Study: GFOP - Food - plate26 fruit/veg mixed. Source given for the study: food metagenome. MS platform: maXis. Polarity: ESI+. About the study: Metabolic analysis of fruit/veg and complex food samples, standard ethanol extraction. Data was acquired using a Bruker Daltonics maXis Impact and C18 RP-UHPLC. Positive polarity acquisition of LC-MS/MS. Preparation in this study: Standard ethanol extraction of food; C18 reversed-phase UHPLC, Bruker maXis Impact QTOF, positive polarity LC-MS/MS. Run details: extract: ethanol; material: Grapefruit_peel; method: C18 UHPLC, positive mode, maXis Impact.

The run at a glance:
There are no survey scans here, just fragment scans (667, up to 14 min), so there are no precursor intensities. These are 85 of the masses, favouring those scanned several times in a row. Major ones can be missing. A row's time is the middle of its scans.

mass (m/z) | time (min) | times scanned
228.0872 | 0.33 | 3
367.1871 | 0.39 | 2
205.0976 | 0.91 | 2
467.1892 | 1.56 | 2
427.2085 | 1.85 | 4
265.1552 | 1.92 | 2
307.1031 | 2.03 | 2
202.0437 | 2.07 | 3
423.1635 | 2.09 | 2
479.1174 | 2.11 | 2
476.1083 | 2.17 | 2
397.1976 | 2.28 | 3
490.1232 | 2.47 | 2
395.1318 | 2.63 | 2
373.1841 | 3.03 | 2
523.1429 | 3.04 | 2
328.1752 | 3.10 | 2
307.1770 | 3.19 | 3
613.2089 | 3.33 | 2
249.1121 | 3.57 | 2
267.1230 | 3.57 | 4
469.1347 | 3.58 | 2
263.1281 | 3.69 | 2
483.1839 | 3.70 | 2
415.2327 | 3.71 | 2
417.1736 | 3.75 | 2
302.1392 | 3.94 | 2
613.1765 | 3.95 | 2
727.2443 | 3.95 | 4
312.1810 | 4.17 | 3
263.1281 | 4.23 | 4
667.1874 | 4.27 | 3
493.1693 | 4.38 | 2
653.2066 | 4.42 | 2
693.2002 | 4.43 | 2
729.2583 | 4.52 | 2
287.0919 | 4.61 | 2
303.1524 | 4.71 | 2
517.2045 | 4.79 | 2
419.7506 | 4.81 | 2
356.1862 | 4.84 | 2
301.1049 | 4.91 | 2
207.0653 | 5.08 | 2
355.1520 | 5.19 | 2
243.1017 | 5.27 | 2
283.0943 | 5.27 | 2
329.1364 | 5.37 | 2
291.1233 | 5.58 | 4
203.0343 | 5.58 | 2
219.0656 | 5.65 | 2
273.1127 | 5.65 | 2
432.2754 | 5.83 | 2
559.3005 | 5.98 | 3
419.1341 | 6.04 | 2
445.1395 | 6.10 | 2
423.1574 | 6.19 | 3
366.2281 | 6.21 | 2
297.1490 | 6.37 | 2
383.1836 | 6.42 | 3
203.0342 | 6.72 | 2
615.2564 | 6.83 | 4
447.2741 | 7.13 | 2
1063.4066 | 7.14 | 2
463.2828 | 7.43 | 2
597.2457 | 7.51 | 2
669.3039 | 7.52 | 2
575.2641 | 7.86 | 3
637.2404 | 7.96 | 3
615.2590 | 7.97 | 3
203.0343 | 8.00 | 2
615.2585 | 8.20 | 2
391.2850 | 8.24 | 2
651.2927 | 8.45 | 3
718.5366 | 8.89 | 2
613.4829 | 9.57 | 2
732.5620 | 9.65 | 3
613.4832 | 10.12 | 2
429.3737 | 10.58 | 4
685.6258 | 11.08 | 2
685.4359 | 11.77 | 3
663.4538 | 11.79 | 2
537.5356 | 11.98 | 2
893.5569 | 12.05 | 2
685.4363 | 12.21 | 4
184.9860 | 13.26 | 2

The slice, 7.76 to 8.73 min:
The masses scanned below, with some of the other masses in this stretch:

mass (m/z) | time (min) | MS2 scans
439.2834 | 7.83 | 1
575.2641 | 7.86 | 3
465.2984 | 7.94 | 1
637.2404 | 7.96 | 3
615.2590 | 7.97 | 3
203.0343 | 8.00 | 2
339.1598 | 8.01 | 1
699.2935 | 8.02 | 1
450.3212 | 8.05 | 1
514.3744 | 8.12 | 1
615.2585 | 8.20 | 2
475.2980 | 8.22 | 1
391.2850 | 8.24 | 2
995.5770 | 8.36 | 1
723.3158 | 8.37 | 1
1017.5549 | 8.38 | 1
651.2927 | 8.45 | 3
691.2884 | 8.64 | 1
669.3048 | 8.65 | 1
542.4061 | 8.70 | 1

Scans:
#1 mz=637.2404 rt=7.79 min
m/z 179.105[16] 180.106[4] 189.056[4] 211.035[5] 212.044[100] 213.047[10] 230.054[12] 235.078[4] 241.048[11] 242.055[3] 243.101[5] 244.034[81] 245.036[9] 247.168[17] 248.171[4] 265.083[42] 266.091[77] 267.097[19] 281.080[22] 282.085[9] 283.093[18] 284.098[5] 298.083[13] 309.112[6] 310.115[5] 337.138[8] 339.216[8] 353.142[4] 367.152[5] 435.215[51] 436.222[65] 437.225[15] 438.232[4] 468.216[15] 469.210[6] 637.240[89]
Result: Best ion formula, uncertain: C36H38NaO9+. Estimated probability 0.69.
Assigned peaks: 179.105 = C9H16NaO2+; 212.044 = C11H9NaO3+•; 241.048 = C12H10NaO4+; 244.034 = C11H9NaO5+•; 247.168 = C14H24NaO2+; 265.083 = C15H14NaO3+; 266.091 = C15H15NaO3+•; 298.083 = C15H15NaO5+•; 309.112 = C19H17O4+; 367.152 = C20H24NaO5+; 435.215 = C25H32NaO5+; 468.216 = C27H32O7+•; 637.240 = C36H38NaO9+ precursor

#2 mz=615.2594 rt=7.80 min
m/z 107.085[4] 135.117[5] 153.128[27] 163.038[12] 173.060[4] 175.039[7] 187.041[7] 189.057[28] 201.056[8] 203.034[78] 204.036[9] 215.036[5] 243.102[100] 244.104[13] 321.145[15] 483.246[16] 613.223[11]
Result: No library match. Formula: undetermined. By mass alone: 153.128 C10H17O+, 135.117 C10H15+.

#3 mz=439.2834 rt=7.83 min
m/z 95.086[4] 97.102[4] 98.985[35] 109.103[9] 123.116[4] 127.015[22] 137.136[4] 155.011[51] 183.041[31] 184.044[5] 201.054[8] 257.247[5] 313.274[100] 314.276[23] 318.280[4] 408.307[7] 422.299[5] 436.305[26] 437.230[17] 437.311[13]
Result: Best ion formula, uncertain: C21H44O7P+. Another ion of the same compound would help confirm this. Estimated probability 0.63.
Assigned peaks: 97.102 = C7H13+; 98.985 = H4O4P+; 127.015 = C2H8O4P+; 155.011 = C3H8O5P+; 313.274 = C19H37O3+

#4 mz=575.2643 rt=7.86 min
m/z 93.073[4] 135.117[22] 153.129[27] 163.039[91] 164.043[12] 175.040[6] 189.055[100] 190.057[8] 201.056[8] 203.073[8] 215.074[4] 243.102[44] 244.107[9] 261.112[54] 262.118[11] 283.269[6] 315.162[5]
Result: Best ion formula, uncertain: C34H39O8+. Another ion of the same compound would help confirm this. Estimated probability 0.51.
Assigned peaks: 135.117 = C10H15+; 163.039 = C9H7O3+; 175.040 = C10H7O3+; 189.055 = C11H9O3+; 201.056 = C12H9O3+; 243.102 = C15H15O3+; 261.112 = C15H17O4+

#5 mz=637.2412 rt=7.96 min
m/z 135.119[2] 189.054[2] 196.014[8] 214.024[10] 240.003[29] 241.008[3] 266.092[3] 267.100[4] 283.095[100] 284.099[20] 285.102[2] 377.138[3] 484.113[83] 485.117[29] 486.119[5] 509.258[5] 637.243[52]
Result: C32H35F2N6O4S+ fits the precursor's mass; [M+H]+ of C32H34F2N6O4S. Structure not assigned.

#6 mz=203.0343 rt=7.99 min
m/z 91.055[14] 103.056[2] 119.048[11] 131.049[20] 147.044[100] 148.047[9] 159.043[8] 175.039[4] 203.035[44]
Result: Ion formula C11H7O4+; adduct and structure open. Estimated probability 1.00.
Assigned peaks: 131.049 = C9H7O+; 147.044 = C9H7O2+; 175.039 = C10H7O3+; 203.035 = C11H7O4+ precursor

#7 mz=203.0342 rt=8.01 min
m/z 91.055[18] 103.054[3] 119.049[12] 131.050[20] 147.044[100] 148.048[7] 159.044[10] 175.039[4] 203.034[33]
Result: Ion formula C11H7O4+; adduct and structure open. Estimated probability 1.00.
Assigned peaks: 119.049 = C8H7O+; 131.050 = C9H7O+; 147.044 = C9H7O2+; 159.044 = C10H7O2+; 203.034 = C11H7O4+ precursor

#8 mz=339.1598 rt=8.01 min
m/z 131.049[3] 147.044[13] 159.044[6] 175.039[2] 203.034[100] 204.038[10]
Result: Ion formula C21H23O4+; adduct and structure open. Estimated probability 1.00.
Assigned peaks: 147.044 = C9H7O2+; 159.044 = C10H7O2+; 203.034 = C11H7O4+

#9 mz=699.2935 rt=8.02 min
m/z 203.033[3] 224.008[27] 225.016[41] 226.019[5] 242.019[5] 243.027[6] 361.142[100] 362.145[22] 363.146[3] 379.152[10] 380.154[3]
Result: Ion formula C42H44NaO8+; adduct and structure open. Estimated probability 0.98.
Assigned peaks: 225.016 = C11H6NaO4+; 243.027 = C11H8NaO5+; 361.142 = C21H22NaO4+; 379.152 = C21H24NaO5+

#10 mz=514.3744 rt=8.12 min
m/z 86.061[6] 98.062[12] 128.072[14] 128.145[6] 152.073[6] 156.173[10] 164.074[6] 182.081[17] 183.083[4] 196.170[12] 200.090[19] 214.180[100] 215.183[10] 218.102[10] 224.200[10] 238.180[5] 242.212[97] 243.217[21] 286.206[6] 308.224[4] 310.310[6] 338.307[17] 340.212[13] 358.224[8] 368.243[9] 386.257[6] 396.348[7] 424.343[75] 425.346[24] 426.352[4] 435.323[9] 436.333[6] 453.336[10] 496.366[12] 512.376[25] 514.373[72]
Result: Best ion formula, uncertain: C28H52NO7+. Estimated probability 0.61.
Assigned peaks: 86.061 = C4H8NO+; 128.072 = C6H10NO2+; 128.145 = C8H18N+; 182.081 = C9H12NO3+; 196.170 = C12H22NO+; 214.180 = C12H24NO2+; 218.102 = C9H16NO5+; 224.200 = C14H26NO+; 238.180 = C14H24NO2+; 242.212 = C14H28NO2+; 310.310 = C20H40NO+; 340.212 = C18H30NO5+; 358.224 = C18H32NO6+; 368.243 = C20H34NO5+; 396.348 = C24H46NO3+; 424.343 = C25H46NO4+; 496.366 = C28H50NO6+; 514.373 = C28H52NO7+ precursor

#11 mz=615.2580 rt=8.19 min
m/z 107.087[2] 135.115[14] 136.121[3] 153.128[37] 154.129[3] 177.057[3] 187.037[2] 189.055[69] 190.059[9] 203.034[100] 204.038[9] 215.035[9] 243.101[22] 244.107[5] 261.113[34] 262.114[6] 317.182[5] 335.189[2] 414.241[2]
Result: Best ion formula, uncertain: C36H39O9+. Another ion of the same compound would help confirm this. Estimated probability 0.59.
Assigned peaks: 153.128 = C10H17O+; 189.055 = C11H9O3+; 203.034 = C11H7O4+; 243.101 = C15H15O3+; 261.113 = C15H17O4+

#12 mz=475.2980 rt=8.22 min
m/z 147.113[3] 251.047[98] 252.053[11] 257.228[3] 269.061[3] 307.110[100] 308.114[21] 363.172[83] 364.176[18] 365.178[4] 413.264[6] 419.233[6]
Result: Likely formula C28H43O4P ([M+H]+, ion C28H44O4P+). Estimated probability 0.90. Class: Organic phosphoric acids and derivatives.
Assigned peaks: 251.047 = C12H12O4P+; 307.110 = C16H20O4P+; 363.172 = C20H28O4P+

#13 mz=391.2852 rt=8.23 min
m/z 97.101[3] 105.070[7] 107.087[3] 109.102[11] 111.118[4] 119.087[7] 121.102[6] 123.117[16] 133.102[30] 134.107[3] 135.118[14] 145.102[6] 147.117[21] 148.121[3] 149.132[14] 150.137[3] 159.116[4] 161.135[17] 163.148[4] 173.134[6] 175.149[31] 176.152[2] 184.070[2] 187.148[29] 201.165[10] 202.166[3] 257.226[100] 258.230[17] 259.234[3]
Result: Likely formula C24H38O4 ([M+H]+, ion C24H39O4+). Estimated probability 0.95.
Assigned peaks: 105.070 = C8H9+; 109.102 = C8H13+; 111.118 = C8H15+; 121.102 = C9H13+; 123.117 = C9H15+; 133.102 = C10H13+; 135.118 = C10H15+; 145.102 = C11H13+; 147.117 = C11H15+; 149.132 = C11H17+; 159.116 = C12H15+; 175.149 = C13H19+; 187.148 = C14H19+; 201.165 = C15H21+; 257.226 = C19H29+
Candidates for C24H38O4 [M+H]+, with the chance of each: CC(C)C1=CC2=CCC3C(C)(C(=O)OCCOCCO)CCCC3(C)C2CC1, p=0.22; COCC(O)COC(=O)C1(C)CCCC2(C)C3CCC(C(C)C)=CC3=CCC12, p=0.07; CC12CCC3C(CCC4C(C)(C(=O)OCCCCO)CCCC34C)(CC1=O)C2, p=0.06; not listed, p=0.65

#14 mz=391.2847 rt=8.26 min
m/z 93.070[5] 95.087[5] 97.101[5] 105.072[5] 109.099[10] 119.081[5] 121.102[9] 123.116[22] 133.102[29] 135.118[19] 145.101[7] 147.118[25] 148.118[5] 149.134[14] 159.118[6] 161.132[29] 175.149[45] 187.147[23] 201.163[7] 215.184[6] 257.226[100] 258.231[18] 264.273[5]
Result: Likely formula C24H38O4 ([M+H]+, ion C24H39O4+). Estimated probability 0.95.
Assigned peaks: 93.070 = C7H9+; 97.101 = C7H13+; 121.102 = C9H13+; 133.102 = C10H13+; 145.101 = C11H13+; 147.118 = C11H15+; 161.132 = C12H17+; 175.149 = C13H19+; 257.226 = C19H29+
Candidates for C24H38O4 [M+H]+, with the chance of each: CC(C)C1=CC2=CCC3C(C)(C(=O)OCCOCCO)CCCC3(C)C2CC1, p=0.22; COCC(O)COC(=O)C1(C)CCCC2(C)C3CCC(C(C)C)=CC3=CCC12, p=0.07; CC12CCC3C(CCC4C(C)(C(=O)OCCCCO)CCCC34C)(CC1=O)C2, p=0.06; not listed, p=0.65

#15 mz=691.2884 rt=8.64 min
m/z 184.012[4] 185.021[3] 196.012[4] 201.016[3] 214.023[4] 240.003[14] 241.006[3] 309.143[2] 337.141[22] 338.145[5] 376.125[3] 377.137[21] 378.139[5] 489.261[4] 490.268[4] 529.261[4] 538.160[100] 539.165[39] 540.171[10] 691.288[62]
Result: Tentatively CC(=CCOc1c2c(cc3occc13)OC1(C=C2)OC(CCC(C)=CCOc2ccc3ccc(=O)oc3c2)C(C)(C)O1)CCC1OC1(C)C or a related isomer (C40H44O9, [M+Na]+). Estimated probability 0.51.
Assigned peaks: 337.141 = C19H22NaO4+; 377.137 = C21H22NaO5+; 538.160 = C30H27NaO8+•; 691.288 = C40H44NaO9+ precursor
Candidates for C40H44O9 [M+Na]+, with the chance of each: CC(=CCOc1c2c(cc3occc13)OC1(C=C2)OC(CCC(C)=CCOc2ccc3ccc(=O)oc3c2)C(C)(C)O1)CCC1OC1(C)C, p=0.30; CC(=CCOc1ccc2c(c1)OC1(C=C2)OC(CCC(C)=CCOc2c3ccoc3cc3oc(=O)ccc23)C(C)(C)O1)CCC1OC1(C)C, p=0.14; CC(=CCOc1coc2cc3c(cc12)C=CC1(O3)OC(CCC(C)=CCOc2ccc3ccc(=O)oc3c2)C(C)(C)O1)CCC1OC1(C)C, p=0.05; CC(=CCOc1cccc2c1C=CC1(O2)OC(CCC(C)=CCOc2c3ccoc3cc3oc(=O)ccc23)C(C)(C)O1)CCC1OC1(C)C, p=0.05; CC(=CCOC1=CC2(Oc3cc4occc4cc31)OC(CCC(C)=CCOc1ccc3ccc(=O)oc3c1)C(C)(C)O2)CCC1OC1(C)C, p=0.03; not listed, p=0.43

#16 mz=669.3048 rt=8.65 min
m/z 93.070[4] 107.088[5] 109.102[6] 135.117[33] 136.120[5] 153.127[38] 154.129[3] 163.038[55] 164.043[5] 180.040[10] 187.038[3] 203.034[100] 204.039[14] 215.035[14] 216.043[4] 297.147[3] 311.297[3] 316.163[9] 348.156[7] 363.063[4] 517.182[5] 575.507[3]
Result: Comes out with scan 15, and together they fit one molecule, C40H44O9, as [M+Na]+ there and [M+H]+ here. The ion is then C40H45O9+.
Assigned peaks: 93.070 = C7H9+; 109.102 = C8H13+; 135.117 = C10H15+; 153.127 = C10H17O+; 203.034 = C11H7O4+; 215.035 = C12H7O4+

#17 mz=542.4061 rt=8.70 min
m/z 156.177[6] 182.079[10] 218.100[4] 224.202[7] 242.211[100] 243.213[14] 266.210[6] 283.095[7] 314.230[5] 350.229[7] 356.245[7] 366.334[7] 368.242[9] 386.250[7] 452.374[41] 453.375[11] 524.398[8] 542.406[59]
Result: Best ion formula, uncertain: C30H56NO7+.

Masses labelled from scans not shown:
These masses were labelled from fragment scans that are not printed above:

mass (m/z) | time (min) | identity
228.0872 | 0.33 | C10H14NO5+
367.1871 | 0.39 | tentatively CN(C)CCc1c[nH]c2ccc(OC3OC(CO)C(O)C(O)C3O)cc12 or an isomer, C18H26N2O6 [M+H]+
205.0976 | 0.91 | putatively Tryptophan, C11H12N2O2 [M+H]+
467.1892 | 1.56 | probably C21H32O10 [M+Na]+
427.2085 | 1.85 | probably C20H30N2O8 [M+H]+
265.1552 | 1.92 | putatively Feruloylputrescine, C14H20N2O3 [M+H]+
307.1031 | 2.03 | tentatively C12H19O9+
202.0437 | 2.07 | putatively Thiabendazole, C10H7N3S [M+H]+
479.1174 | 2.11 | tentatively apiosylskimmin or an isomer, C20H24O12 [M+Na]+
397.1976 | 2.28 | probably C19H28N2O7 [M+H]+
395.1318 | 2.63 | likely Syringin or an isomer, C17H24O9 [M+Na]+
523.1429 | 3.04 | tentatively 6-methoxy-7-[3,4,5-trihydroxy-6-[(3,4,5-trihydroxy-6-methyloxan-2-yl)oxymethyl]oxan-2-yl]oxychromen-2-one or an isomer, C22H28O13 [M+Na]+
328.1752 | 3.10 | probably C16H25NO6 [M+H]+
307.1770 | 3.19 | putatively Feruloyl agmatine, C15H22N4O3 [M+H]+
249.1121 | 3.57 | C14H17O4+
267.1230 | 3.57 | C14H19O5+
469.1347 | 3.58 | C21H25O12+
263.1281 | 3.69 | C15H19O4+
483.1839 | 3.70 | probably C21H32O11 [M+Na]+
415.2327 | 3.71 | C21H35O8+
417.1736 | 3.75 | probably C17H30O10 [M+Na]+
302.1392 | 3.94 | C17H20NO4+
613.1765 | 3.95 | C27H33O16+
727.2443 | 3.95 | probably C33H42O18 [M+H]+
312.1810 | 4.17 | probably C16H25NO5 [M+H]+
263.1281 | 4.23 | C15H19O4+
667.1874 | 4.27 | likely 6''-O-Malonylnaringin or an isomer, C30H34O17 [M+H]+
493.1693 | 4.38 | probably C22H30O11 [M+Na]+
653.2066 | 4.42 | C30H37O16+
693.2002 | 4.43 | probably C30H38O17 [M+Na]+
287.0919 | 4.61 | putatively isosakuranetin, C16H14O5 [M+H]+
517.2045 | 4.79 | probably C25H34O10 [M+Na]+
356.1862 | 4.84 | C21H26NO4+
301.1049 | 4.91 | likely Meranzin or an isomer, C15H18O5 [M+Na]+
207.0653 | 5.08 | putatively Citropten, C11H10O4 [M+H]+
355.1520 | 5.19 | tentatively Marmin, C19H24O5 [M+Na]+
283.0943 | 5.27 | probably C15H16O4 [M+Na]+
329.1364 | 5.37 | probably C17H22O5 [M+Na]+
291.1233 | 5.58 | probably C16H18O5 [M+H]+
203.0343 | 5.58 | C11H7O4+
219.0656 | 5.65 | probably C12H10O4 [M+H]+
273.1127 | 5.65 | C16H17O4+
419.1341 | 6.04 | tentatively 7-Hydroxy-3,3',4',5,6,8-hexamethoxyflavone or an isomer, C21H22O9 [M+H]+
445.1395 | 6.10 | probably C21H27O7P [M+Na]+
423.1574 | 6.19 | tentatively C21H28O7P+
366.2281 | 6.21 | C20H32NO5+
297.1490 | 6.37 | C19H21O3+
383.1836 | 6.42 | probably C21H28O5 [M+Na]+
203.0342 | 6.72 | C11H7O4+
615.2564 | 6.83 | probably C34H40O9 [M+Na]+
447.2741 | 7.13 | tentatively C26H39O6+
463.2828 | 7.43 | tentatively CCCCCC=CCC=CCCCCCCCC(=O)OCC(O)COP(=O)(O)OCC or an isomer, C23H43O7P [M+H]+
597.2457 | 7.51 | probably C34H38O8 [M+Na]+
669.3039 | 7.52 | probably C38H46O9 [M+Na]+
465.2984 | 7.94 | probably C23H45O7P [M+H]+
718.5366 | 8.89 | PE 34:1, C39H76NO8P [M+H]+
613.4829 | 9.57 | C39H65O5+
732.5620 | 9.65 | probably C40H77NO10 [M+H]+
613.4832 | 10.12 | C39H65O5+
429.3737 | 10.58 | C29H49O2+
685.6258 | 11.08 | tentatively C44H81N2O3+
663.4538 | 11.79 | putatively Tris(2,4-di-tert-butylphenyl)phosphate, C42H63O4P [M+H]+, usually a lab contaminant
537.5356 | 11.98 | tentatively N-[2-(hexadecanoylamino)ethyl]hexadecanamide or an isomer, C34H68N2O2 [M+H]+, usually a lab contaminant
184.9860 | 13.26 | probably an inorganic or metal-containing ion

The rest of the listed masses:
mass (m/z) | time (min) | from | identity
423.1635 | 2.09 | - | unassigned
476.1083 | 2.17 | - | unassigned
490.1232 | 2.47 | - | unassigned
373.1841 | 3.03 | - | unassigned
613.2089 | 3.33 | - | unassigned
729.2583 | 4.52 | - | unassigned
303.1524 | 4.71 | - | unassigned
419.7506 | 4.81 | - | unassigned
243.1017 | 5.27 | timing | probably [M+H-H2O]+ of the molecule that gives 283.0943 (C15H16O4)
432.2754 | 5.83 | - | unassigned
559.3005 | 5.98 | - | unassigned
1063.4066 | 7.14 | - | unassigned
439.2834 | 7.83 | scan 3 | tentatively C21H44O7P+
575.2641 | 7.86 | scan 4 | tentatively C34H39O8+
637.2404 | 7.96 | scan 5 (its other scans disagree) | probably C32H34F2N6O4S [M+H]+
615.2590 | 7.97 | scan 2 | unassigned
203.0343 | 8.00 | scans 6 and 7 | C11H7O4+
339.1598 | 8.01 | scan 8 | C21H23O4+
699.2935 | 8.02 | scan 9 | C42H44NaO8+
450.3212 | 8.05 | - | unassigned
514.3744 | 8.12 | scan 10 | tentatively C28H52NO7+
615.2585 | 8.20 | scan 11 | tentatively C36H39O9+
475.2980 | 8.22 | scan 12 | probably C28H43O4P [M+H]+
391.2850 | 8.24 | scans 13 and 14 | probably C24H38O4 [M+H]+
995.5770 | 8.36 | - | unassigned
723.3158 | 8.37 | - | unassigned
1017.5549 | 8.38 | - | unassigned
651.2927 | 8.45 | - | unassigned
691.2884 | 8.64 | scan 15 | tentatively CC(=CCOc1c2c(cc3occc13)OC1(C=C2)OC(CCC(C)=CCOc2ccc3ccc(=O)oc3c2)C(C)(C)O1)CCC1OC1(C)C or an isomer, C40H44O9 [M+Na]+
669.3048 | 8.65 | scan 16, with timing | probably [M+H]+ of the molecule that gives 691.2884 (C40H44O9)
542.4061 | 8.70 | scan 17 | tentatively C30H56NO7+
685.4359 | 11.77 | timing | probably [M+Na]+ of the molecule that gives 663.4538 (putatively Tris(2,4-di-tert-butylphenyl)phosphate), usually a lab contaminant
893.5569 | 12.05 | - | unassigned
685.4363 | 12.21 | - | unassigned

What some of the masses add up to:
- At 5.27 min, 2 masses probably come from one molecule, C15H16O4: 283.0943 [M+Na]+ and 243.1017 [M+H-H2O]+.
- At 8.64 min, 2 masses probably come from one molecule, tentatively CC(=CCOc1c2c(cc3occc13)OC1(C=C2)OC(CCC(C)=CCOc2ccc3ccc(=O)oc3c2)C(C)(C)O1)CCC1OC1(C)C or an isomer (C40H44O9): 691.2884 [M+Na]+ and 669.3048 [M+H]+.
- At 11.79 min, 2 masses probably come from one molecule, putatively Tris(2,4-di-tert-butylphenyl)phosphate (C42H63O4P), usually a lab contaminant: 663.4538 [M+H]+ and 685.4359 [M+Na]+.